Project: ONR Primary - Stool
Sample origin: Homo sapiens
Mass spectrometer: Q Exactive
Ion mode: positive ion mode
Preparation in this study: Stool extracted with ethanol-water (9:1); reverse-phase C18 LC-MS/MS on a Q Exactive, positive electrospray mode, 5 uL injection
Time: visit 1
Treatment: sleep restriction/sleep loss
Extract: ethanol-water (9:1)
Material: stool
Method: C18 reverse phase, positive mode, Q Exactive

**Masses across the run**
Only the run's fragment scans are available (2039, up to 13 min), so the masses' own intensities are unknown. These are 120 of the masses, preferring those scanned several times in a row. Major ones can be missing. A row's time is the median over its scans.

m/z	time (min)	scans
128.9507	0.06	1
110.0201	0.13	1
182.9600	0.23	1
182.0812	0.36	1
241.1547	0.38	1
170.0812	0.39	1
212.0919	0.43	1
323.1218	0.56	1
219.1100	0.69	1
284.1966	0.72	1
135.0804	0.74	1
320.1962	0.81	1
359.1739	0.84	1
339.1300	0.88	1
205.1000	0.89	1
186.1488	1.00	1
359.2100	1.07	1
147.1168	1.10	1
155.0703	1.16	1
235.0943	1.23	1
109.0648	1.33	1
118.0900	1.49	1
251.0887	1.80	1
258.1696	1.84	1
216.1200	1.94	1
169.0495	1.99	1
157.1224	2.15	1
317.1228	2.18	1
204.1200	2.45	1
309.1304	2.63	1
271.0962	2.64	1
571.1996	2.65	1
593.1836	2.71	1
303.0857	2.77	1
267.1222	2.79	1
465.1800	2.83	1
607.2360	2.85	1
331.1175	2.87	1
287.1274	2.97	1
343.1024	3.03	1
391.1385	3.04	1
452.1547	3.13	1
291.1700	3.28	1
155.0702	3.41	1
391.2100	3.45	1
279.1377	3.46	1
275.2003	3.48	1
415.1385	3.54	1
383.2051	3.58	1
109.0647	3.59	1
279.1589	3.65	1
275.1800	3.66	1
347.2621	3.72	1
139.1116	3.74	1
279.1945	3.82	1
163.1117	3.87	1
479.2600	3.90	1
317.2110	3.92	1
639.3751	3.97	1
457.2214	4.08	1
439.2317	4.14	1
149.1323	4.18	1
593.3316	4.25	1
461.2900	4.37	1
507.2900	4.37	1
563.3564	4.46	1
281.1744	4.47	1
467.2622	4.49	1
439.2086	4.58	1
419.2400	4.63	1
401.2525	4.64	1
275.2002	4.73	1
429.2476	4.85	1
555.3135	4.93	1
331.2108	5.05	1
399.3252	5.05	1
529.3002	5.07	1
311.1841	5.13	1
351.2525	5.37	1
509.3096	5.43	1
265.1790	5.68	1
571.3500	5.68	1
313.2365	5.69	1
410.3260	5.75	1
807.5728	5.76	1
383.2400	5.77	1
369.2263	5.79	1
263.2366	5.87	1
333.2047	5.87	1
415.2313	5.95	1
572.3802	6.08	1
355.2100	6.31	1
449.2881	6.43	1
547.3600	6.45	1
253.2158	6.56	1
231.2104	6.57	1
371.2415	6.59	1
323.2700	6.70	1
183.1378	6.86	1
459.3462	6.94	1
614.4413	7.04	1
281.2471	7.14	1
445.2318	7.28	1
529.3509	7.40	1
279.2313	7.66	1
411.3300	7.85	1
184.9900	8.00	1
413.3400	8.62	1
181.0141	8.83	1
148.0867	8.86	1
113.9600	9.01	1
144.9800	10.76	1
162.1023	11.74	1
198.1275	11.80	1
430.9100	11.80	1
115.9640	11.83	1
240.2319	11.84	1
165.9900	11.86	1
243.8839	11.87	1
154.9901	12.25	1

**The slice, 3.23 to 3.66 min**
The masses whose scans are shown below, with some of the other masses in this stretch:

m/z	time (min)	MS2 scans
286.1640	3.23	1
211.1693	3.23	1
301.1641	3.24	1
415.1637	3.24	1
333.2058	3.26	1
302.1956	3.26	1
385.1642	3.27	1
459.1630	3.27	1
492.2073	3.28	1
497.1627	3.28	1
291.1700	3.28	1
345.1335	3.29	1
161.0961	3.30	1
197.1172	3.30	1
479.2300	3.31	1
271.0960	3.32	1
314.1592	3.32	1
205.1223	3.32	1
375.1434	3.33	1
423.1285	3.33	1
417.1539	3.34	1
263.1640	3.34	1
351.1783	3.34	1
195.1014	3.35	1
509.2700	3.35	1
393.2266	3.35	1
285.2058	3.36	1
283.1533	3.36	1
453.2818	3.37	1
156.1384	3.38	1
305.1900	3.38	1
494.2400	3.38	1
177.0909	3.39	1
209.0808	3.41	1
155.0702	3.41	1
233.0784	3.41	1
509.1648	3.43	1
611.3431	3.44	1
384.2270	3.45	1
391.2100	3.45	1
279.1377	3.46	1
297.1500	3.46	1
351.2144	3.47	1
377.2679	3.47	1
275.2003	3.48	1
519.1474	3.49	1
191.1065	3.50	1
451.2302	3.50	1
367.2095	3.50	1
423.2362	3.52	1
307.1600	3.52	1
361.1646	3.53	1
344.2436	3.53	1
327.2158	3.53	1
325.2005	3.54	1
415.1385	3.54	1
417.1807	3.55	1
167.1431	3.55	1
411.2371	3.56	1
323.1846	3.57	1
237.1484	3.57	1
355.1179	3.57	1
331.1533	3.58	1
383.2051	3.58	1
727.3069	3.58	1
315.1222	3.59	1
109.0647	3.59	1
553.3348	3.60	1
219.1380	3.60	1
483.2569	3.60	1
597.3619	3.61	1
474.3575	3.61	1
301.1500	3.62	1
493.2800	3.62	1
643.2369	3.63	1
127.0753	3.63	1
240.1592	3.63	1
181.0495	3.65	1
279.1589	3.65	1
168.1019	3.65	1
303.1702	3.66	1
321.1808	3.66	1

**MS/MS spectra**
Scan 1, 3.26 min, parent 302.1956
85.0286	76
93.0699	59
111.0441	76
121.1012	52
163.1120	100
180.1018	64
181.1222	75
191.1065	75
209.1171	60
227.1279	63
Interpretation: Tentative composition C15H28NO5+.
Fragment ions:
- 227.1279 C12H19O4+
- 209.1171 C12H17O3+
- 191.1065 C12H15O2+
- 181.1222 C11H17O2+
- 163.1120 C11H15O+
- 111.0441 C6H7O2+
- 93.0699 C7H9+
- 85.0286 C4H5O2+

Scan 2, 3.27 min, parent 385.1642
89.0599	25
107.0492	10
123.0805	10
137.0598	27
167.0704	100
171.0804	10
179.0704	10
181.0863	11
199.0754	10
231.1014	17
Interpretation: Tentative composition C22H25O6+.
Structure candidates for C22H24O6 [M+H]+, most likely first:
- Glicoisoflavanone, COc1cc(O)c(C2COc3cc(O)ccc3C2=O)c(OC)c1CC=C(C)C: 0.10
- COc1cc(C2COc3cc(O)c(CC=C(C)C)cc3C2=O)c(OC)cc1O: 0.07
- other: 0.83
Fragment ions:
- 231.1014 C14H15O3+
- 199.0754 C13H11O2+
- 181.0863 C10H13O3+
- 179.0704 C10H11O3+
- 171.0804 C12H11O+
- 167.0704 C9H11O3+
- 137.0598 C8H9O2+
- 107.0492 C7H7O+

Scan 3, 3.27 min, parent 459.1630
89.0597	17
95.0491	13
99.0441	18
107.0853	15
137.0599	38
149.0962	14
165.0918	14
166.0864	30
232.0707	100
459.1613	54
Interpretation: Ion C22H28NaO9+, likely [M+Na]+ of C22H28O9; structure open. A better scan would help confirm this.
Structure candidates for C22H28O9 [M+Na]+, most likely first:
- COc1cc(C(O)C(CO)Oc2c(OC)cc(C=CCO)cc2OC)cc(OC)c1O: 0.43
- other: 0.57
Fragment ions:
- 459.1613 C22H28NaO9+ (precursor)
- 232.0707 C11H13NaO4+•
- 165.0918 C10H13O2+
- 137.0599 C8H9O2+
- 107.0853 C8H11+
- 99.0441 C5H7O2+
- 95.0491 C6H7O+
- 89.0597 C4H9O2+

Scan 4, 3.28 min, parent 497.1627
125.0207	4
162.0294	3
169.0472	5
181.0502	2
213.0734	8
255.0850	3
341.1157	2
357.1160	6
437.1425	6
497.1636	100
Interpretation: Ion C21H30NaO12+, likely [M+Na]+ of C21H30O12; structure open.
Fragment ions:
- 497.1636 C21H30NaO12+ (precursor)
- 437.1425 C19H26NaO10+
- 357.1160 C14H22NaO9+
- 255.0850 C10H16NaO6+
- 213.0734 C8H14NaO5+
- 181.0502 C9H9O4+
- 169.0472 C6H10NaO4+
- 162.0294 C7H7NaO3+•
- 125.0207 C4H6NaO3+

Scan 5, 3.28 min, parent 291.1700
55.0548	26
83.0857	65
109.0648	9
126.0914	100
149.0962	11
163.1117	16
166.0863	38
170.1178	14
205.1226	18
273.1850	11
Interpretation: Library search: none. Ranked ion formulas (unconfirmed): C16H23N2O3+ 0.71. Top candidate: [M+H]+ of C16H22N2O3. Assuming C16H23N2O3+: assigned product ions: 205.1226 C13H17O2+, 170.1178 C9H16NO2+, 166.0863 C9H12NO2+, 163.1117 C11H15O+, 126.0914 C7H12NO+, 109.0648 C7H9O+, 83.0857 C6H11+, 55.0548 C4H7+.

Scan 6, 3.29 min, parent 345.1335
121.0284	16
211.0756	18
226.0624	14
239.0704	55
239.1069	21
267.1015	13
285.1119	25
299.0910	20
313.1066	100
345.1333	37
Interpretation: Ion C19H21O6+, likely [M+H]+ of C19H20O6; structure open.
Fragment ions:
- 345.1333 C19H21O6+ (precursor)
- 313.1066 C18H17O5+
- 299.0910 C17H15O5+
- 285.1119 C17H17O4+
- 267.1015 C17H15O3+
- 239.1069 C16H15O2+
- 239.0704 C15H11O3+
- 226.0624 C14H10O3+•
- 211.0756 C14H11O2+
- 121.0284 C7H5O2+

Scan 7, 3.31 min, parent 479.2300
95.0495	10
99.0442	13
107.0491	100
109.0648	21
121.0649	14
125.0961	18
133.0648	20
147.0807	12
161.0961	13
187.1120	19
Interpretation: [M+H]+ of C25H34O9; a weak lead is OCC1OC(OC(CCc2ccc(O)cc2)CC(O)CCc2ccc(O)cc2)C(O)C(O)C1O or something close to it.
Structure candidates for C25H34O9 [M+H]+, most likely first:
- OCC1OC(OC(CCc2ccc(O)cc2)CC(O)CCc2ccc(O)cc2)C(O)C(O)C1O: 0.17
- other: 0.83
Fragment ions:
- 187.1120 C13H15O+
- 161.0961 C11H13O+
- 147.0807 C10H11O+
- 133.0648 C9H9O+
- 121.0649 C8H9O+
- 109.0648 C7H9O+
- 107.0491 C7H7O+
- 99.0442 C5H7O2+
- 95.0495 C6H7O+

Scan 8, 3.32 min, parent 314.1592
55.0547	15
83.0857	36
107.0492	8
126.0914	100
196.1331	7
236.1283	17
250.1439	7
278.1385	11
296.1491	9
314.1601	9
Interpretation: Ion formula C15H24NO6+; adduct and structure open.
Fragment ions:
- 314.1601 C15H24NO6+ (precursor)
- 296.1491 C15H22NO5+
- 278.1385 C15H20NO4+
- 250.1439 C14H20NO3+
- 236.1283 C13H18NO3+
- 196.1331 C11H18NO2+
- 126.0914 C7H12NO+
- 107.0492 C7H7O+
- 83.0857 C6H11+
- 55.0547 C4H7+

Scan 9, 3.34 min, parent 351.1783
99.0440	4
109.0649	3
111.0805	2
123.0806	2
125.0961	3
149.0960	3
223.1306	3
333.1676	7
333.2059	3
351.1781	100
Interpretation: Ion C17H28NaO6+, likely [M+Na]+ of C17H28O6; structure open.
Fragment ions:
- 351.1781 C17H28NaO6+ (precursor)
- 333.1676 C17H26NaO5+
- 223.1306 C11H20NaO3+
- 111.0805 C7H11O+
- 109.0649 C7H9O+
- 99.0440 C5H7O2+

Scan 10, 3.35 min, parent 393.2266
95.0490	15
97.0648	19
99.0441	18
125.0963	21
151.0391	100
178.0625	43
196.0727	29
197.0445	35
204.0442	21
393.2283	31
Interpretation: Ion formula C22H33O6+; adduct and structure open.
Fragment ions:
- 393.2283 C22H33O6+ (precursor)
- 197.0445 C9H9O5+
- 196.0727 C10H12O4+•
- 178.0625 C10H10O3+•
- 151.0391 C8H7O3+
- 99.0441 C5H7O2+
- 97.0648 C6H9O+
- 95.0490 C6H7O+

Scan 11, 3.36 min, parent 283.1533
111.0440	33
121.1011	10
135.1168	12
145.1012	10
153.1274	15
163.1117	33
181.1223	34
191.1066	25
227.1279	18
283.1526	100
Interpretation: Ion formula C15H23O5+; adduct and structure open. This ion alone may not settle the call.
Fragment ions:
- 283.1526 C15H23O5+ (precursor)
- 227.1279 C12H19O4+
- 191.1066 C12H15O2+
- 181.1223 C11H17O2+
- 163.1117 C11H15O+
- 153.1274 C10H17O+
- 145.1012 C11H13+
- 135.1168 C10H15+
- 111.0440 C6H7O2+

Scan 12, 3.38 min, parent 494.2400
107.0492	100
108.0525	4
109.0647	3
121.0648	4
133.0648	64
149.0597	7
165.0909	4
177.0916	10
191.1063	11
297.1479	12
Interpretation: C25H32O9, seen as [M+NH4]+. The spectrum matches 1,7-bis(4-hydroxyphenyl)-5-[(2R,3R,4S,5S,6R)-3,4,5-trihydroxy-6-(hydroxymethyl)oxan-2-yl]oxyheptan-3-one, O=C(CCc1ccc(O)cc1)CC(CCc1ccc(O)cc1)OC1OC(CO)C(O)C(O)C1O (MSI level 2). A positional isomer or stereoisomer could give the same spectrum.
Fragment ions:
- 297.1479 C19H21O3+
- 191.1063 C12H15O2+
- 177.0916 C11H13O2+
- 165.0909 C10H13O2+
- 149.0597 C9H9O2+
- 133.0648 C9H9O+
- 121.0648 C8H9O+
- 107.0492 C7H7O+

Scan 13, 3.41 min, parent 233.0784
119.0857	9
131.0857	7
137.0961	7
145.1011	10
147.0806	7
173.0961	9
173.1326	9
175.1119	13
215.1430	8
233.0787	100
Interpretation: Tentative composition C11H14NaO4+.
Fragment ions:
- 233.0787 C11H14NaO4+ (precursor)
- 147.0806 C10H11O+
- 137.0961 C9H13O+
- 131.0857 C10H11+
- 119.0857 C9H11+

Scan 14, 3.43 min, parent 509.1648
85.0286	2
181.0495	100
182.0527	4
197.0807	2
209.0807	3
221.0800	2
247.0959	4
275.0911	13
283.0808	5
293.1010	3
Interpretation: Ion formula C24H29O12+; adduct and structure open.
Fragment ions:
- 283.0808 C13H15O7+
- 275.0911 C15H15O5+
- 181.0495 C9H9O4+

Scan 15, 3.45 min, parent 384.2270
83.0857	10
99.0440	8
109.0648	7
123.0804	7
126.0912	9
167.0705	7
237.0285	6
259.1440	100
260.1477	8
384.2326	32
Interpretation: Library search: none. Ranked ion formulas (unconfirmed): C22H30N3O3+ 0.15. Small ions: 126.0912 C7H12NO+, 109.0648 C7H9O+, 99.0440 C5H7O2+, 83.0857 C6H11+.

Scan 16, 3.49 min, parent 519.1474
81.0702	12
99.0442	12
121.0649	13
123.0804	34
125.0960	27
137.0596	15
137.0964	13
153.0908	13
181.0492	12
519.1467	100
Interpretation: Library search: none. Ranked ion formulas (unconfirmed): C25H27O12+ 0.44; C23H28NaO12+ 0.15. Small ions: 137.0964 C9H13O+, 121.0649 C8H9O+, 99.0442 C5H7O2+, 81.0702 C6H9+.

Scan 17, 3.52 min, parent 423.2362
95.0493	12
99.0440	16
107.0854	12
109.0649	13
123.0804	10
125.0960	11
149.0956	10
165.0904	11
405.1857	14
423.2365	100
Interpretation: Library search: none. No formula scored well. Small ions: 109.0649 C7H9O+, 107.0854 C8H11+, 99.0440 C5H7O2+, 95.0493 C6H7O+.

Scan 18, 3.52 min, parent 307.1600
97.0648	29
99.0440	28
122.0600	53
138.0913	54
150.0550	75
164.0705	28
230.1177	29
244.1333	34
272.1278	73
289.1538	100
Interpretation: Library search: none. No formula scored well. Small ions: 138.0913 C8H12NO+, 122.0600 C7H8NO+, 99.0440 C5H7O2+, 97.0648 C6H9O+.

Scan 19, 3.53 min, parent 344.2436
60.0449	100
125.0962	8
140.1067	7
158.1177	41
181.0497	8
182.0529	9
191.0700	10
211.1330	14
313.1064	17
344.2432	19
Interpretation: Tentative composition C18H34NO5+. A better scan would help confirm this.
Fragment ions:
- 344.2432 C18H34NO5+ (precursor)
- 211.1330 C12H19O3+
- 181.0497 C9H9O4+
- 158.1177 C8H16NO2+
- 140.1067 C8H14NO+
- 60.0449 C2H6NO+

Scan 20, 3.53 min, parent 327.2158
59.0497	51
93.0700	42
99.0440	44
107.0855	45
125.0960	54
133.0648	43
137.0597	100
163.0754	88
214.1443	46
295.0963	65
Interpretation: Ion C18H31O5+, likely [M+H]+ of C18H30O5; structure open.
Fragment ions:
- 163.0754 C10H11O2+
- 137.0597 C8H9O2+
- 133.0648 C9H9O+
- 107.0855 C8H11+
- 99.0440 C5H7O2+
- 93.0700 C7H9+
- 59.0497 C3H7O+

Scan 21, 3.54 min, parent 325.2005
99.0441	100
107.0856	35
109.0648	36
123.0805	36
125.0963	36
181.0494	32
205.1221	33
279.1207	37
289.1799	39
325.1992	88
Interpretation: Tentative composition C18H29O5+.
Fragment ions:
- 325.1992 C18H29O5+ (precursor)
- 289.1799 C18H25O3+
- 205.1221 C13H17O2+
- 181.0494 C9H9O4+
- 109.0648 C7H9O+
- 107.0856 C8H11+
- 99.0441 C5H7O2+

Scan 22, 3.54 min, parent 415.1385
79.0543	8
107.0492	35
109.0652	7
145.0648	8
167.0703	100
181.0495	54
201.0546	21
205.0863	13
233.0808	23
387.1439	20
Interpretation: Ion formula C22H23O8+; adduct and structure open.
Structure candidates, most likely first:
- COc1cc(C=C(C=O)C(C=O)=Cc2cc(OC)c(O)c(OC)c2)cc(OC)c1O as [M+H]+: 0.19
- C=C(C(=O)c1cc(OC)c(O)c(OC)c1)C(CO)C(=O)c1cc(OC)c(O)c(OC)c1 as [M+H-H2O]+: 0.07
- COc1cc(C2OC(=O)C3C(c4cc(OC)c(O)c(OC)c4)OCC23)cc(OC)c1O as [M+H-H2O]+ (in silico): 0.04
- other: 0.70
Fragment ions:
- 387.1439 C21H23O7+
- 233.0808 C13H13O4+
- 205.0863 C12H13O3+
- 201.0546 C12H9O3+
- 181.0495 C9H9O4+
- 167.0703 C9H11O3+
- 145.0648 C10H9O+
- 109.0652 C7H9O+
- 107.0492 C7H7O+
- 79.0543 C6H7+

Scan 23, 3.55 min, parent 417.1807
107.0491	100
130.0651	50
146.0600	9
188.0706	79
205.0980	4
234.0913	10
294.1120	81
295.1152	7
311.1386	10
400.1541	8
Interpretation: Ion C25H25N2O4+, likely [M+H]+ of C25H24N2O4; structure open.
Fragment ions:
- 400.1541 C25H22NO4+
- 311.1386 C18H19N2O3+
- 294.1120 C18H16NO3+
- 234.0913 C16H12NO+
- 205.0980 C11H13N2O2+
- 188.0706 C11H10NO2+
- 146.0600 C9H8NO+
- 130.0651 C9H8N+
- 107.0491 C7H7O+

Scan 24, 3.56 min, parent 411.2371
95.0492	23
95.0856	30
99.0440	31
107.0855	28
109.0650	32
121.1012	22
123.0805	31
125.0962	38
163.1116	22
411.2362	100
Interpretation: Ion formula C22H35O7+; adduct and structure open. This ion alone may not settle the call.
Fragment ions:
- 411.2362 C22H35O7+ (precursor)
- 163.1116 C11H15O+
- 109.0650 C7H9O+
- 107.0855 C8H11+
- 99.0440 C5H7O2+
- 95.0856 C7H11+
- 95.0492 C6H7O+

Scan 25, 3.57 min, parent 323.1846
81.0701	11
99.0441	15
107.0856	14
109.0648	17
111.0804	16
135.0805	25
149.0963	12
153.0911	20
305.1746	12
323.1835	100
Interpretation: Ion formula C18H27O5+; adduct and structure open. A better scan would help confirm this.
Fragment ions:
- 323.1835 C18H27O5+ (precursor)
- 305.1746 C18H25O4+
- 153.0911 C9H13O2+
- 111.0804 C7H11O+
- 109.0648 C7H9O+
- 107.0856 C8H11+
- 99.0441 C5H7O2+
- 81.0701 C6H9+

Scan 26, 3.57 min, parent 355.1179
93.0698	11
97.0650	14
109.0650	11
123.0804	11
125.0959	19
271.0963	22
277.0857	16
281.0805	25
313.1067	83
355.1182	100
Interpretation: Ion C20H19O6+, likely [M+H]+ of C20H18O6; structure open.
Fragment ions:
- 355.1182 C20H19O6+ (precursor)
- 313.1067 C18H17O5+
- 281.0805 C17H13O4+
- 277.0857 C18H13O3+
- 271.0963 C16H15O4+
- 109.0650 C7H9O+
- 97.0650 C6H9O+
- 93.0698 C7H9+

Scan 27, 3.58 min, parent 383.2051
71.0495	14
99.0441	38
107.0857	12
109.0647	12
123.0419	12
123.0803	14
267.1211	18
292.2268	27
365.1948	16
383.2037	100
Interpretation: Ion C18H32NaO7+, likely [M+Na]+ of C18H32O7; structure open.
Fragment ions:
- 383.2037 C18H32NaO7+ (precursor)
- 365.1948 C18H30NaO6+
- 267.1211 C12H20NaO5+
- 123.0419 C5H8NaO2+
- 109.0647 C7H9O+
- 107.0857 C8H11+
- 99.0441 C5H7O2+
- 71.0495 C4H7O+

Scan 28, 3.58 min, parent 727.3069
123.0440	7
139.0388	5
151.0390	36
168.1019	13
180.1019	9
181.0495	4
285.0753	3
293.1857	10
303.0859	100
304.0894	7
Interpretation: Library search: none. Ranked ion formulas (unconfirmed): C37H47N2O13+ 0.19. Small ions: 139.0388 C7H7O3+, 123.0440 C7H7O2+.

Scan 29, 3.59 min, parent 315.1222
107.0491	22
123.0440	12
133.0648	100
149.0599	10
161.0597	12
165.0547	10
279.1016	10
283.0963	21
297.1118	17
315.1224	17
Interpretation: Ion C18H19O5+, likely [M+H]+ of C18H18O5; structure open.
Structure candidates for C18H18O5 [M+H]+, most likely first:
- 5-Hydroxyenterolactone, O=C1OCC(Cc2cccc(O)c2)C1Cc1cc(O)cc(O)c1: 0.26
- 4'-Hydroxyenterolactone, O=C1OCC(Cc2ccc(O)c(O)c2)C1Cc1cccc(O)c1: 0.10
- 4-Hydroxyenterolactone, O=C1OCC(Cc2cccc(O)c2)C1Cc1ccc(O)c(O)c1: 0.08
- 6'-Hydroxyenterolactone, O=C1OCC(Cc2cc(O)ccc2O)C1Cc1cccc(O)c1: 0.04
- 6-Hydroxyenterolactone, O=C1OCC(Cc2cccc(O)c2)C1Cc1cc(O)ccc1O: 0.04
- other: 0.48
Fragment ions:
- 315.1224 C18H19O5+ (precursor)
- 297.1118 C18H17O4+
- 283.0963 C17H15O4+
- 279.1016 C18H15O3+
- 165.0547 C9H9O3+
- 161.0597 C10H9O2+
- 149.0599 C9H9O2+
- 133.0648 C9H9O+
- 123.0440 C7H7O2+
- 107.0491 C7H7O+

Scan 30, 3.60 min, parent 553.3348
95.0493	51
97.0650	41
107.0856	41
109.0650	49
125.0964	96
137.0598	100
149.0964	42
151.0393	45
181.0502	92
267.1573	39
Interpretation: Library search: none. Ranked ion formulas (unconfirmed): C28H50NaO9+ 0.56. Top candidate: [M+Na]+ of C28H50O9. Assuming C28H50NaO9+: fragment formulas: 267.1573 C13H24NaO4+, 181.0502 C9H9O4+, 151.0393 C8H7O3+, 137.0598 C8H9O2+, 109.0650 C7H9O+, 107.0856 C8H11+, 97.0650 C6H9O+, 95.0493 C6H7O+.

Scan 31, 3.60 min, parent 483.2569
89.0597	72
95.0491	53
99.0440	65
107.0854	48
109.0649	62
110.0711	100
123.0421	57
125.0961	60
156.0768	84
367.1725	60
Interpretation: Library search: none. No formula scored well. Small ions: 156.0768 C6H10N3O2+, 110.0711 C5H8N3+, 109.0649 C7H9O+, 107.0854 C8H11+, 99.0440 C5H7O2+, 95.0491 C6H7O+, 89.0597 C4H9O2+. Possible markers: 110.0711 (histidine immonium), 89.0597 (polyethylene glycol unit).

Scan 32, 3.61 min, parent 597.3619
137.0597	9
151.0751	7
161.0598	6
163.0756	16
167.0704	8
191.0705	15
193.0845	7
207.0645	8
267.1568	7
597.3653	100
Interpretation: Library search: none. No formula scored well.

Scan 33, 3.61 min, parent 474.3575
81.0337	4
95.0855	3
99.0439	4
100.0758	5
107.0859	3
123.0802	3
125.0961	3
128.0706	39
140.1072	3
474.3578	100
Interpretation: Ion formula C29H48NO4+; adduct and structure open.
Fragment ions:
- 474.3578 C29H48NO4+ (precursor)
- 140.1072 C8H14NO+
- 128.0706 C6H10NO2+
- 107.0859 C8H11+
- 100.0758 C5H10NO+
- 99.0439 C5H7O2+
- 95.0855 C7H11+
- 81.0337 C5H5O+

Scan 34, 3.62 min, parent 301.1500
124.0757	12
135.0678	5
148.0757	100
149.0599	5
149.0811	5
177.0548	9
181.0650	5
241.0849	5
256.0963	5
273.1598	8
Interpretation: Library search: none. Ranked ion formulas (unconfirmed): C12H21N4O5+ 0.76. Top candidate: [M+H]+ of C12H20N4O5. Assuming C12H21N4O5+: fragment formulas: 177.0548 C10H9O3+, 149.0599 C9H9O2+, 148.0757 C9H10NO+, 124.0757 C7H10NO+.

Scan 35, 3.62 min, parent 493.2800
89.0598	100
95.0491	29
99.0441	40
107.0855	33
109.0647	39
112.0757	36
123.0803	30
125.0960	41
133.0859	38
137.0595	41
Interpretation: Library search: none. No formula scored well. Small ions: 112.0757 C6H10NO+, 109.0647 C7H9O+, 107.0855 C8H11+, 99.0441 C5H7O2+, 95.0491 C6H7O+, 89.0598 C4H9O2+. Possible markers: 89.0598 (polyethylene glycol unit).

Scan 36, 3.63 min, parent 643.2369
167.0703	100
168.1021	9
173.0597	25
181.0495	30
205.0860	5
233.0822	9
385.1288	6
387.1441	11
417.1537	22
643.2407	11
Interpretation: Ion C33H39O13+, likely [M+H]+ of C33H38O13; structure open.
Fragment ions:
- 643.2407 C33H39O13+ (precursor)
- 417.1537 C22H25O8+
- 387.1441 C21H23O7+
- 385.1288 C21H21O7+
- 205.0860 C12H13O3+
- 181.0495 C9H9O4+
- 173.0597 C11H9O2+
- 167.0703 C9H11O3+

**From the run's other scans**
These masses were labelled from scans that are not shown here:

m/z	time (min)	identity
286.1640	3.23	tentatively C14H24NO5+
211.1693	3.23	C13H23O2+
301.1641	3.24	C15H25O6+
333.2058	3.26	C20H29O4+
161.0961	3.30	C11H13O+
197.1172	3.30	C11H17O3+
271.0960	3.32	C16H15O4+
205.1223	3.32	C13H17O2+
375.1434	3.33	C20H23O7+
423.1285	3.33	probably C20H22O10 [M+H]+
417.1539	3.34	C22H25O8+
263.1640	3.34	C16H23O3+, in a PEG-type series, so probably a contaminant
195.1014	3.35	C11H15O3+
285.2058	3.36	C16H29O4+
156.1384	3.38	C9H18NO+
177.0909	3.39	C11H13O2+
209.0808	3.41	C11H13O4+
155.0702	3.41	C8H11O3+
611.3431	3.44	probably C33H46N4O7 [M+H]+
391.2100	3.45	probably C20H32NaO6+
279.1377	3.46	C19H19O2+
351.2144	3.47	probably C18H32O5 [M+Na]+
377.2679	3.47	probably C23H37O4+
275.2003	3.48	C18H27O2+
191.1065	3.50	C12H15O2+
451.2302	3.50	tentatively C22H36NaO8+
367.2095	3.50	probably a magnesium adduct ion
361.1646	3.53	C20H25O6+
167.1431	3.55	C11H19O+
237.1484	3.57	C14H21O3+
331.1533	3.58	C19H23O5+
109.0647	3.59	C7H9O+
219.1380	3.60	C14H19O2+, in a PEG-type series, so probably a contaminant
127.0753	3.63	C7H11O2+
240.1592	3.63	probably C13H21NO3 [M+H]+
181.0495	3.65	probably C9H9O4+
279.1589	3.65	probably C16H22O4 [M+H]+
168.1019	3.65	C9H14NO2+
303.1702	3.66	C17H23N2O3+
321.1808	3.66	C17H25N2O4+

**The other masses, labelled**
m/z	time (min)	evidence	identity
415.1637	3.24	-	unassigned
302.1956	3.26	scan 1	tentatively C15H28NO5+
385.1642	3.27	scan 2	tentatively C22H25O6+
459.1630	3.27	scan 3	probably C22H28O9 [M+Na]+
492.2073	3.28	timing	probably [M+NH4]+ of the molecule that gives 497.1627 (C21H30O12)
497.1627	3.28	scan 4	probably C21H30O12 [M+Na]+
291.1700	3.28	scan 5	unassigned
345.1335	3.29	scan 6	probably C19H20O6 [M+H]+
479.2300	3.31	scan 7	tentatively OCC1OC(OC(CCc2ccc(O)cc2)CC(O)CCc2ccc(O)cc2)C(O)C(O)C1O or an isomer, C25H34O9 [M+H]+
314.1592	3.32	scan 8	C15H24NO6+
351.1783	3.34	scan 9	probably C17H28O6 [M+Na]+
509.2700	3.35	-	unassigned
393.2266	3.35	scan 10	C22H33O6+
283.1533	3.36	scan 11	probably C15H23O5+
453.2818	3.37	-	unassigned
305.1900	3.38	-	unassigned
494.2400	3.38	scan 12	putatively 1,7-bis(4-hydroxyphenyl)-5-[(2R,3R,4S,5S,6R)-3,4,5-trihydroxy-6-(hydroxymethyl)oxan-2-yl]oxyheptan-3-one or an isomer, C25H32O9 [M+NH4]+
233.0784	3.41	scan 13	tentatively C11H14NaO4+
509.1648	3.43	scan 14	C24H29O12+
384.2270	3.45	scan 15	unassigned
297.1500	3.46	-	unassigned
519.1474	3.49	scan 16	unassigned
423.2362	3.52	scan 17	unassigned
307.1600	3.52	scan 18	unassigned
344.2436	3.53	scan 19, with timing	probably [M+NH4]+ of the molecule that gives 327.2158 (C18H30O5)
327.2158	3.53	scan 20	probably C18H30O5 [M+H]+
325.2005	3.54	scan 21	tentatively C18H29O5+
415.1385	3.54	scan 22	C22H23O8+
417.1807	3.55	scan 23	probably C25H24N2O4 [M+H]+
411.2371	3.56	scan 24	probably C22H35O7+
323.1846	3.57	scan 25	probably C18H27O5+
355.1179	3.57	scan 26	probably C20H18O6 [M+H]+
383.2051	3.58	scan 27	probably C18H32O7 [M+Na]+
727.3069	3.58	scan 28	unassigned
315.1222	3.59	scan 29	probably C18H18O5 [M+H]+
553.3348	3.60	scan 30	unassigned
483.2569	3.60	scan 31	unassigned
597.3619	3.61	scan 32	unassigned
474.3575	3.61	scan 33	C29H48NO4+
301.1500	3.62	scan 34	unassigned
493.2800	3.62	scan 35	unassigned
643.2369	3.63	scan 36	probably C33H38O13 [M+H]+

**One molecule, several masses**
- At 3.28 min, 2 masses probably come from one molecule, C21H30O12: 497.1627 [M+Na]+ and 492.2073 [M+NH4]+.
- At 3.53 min, 2 masses probably come from one molecule, C18H30O5: 327.2158 [M+H]+ and 344.2436 [M+NH4]+.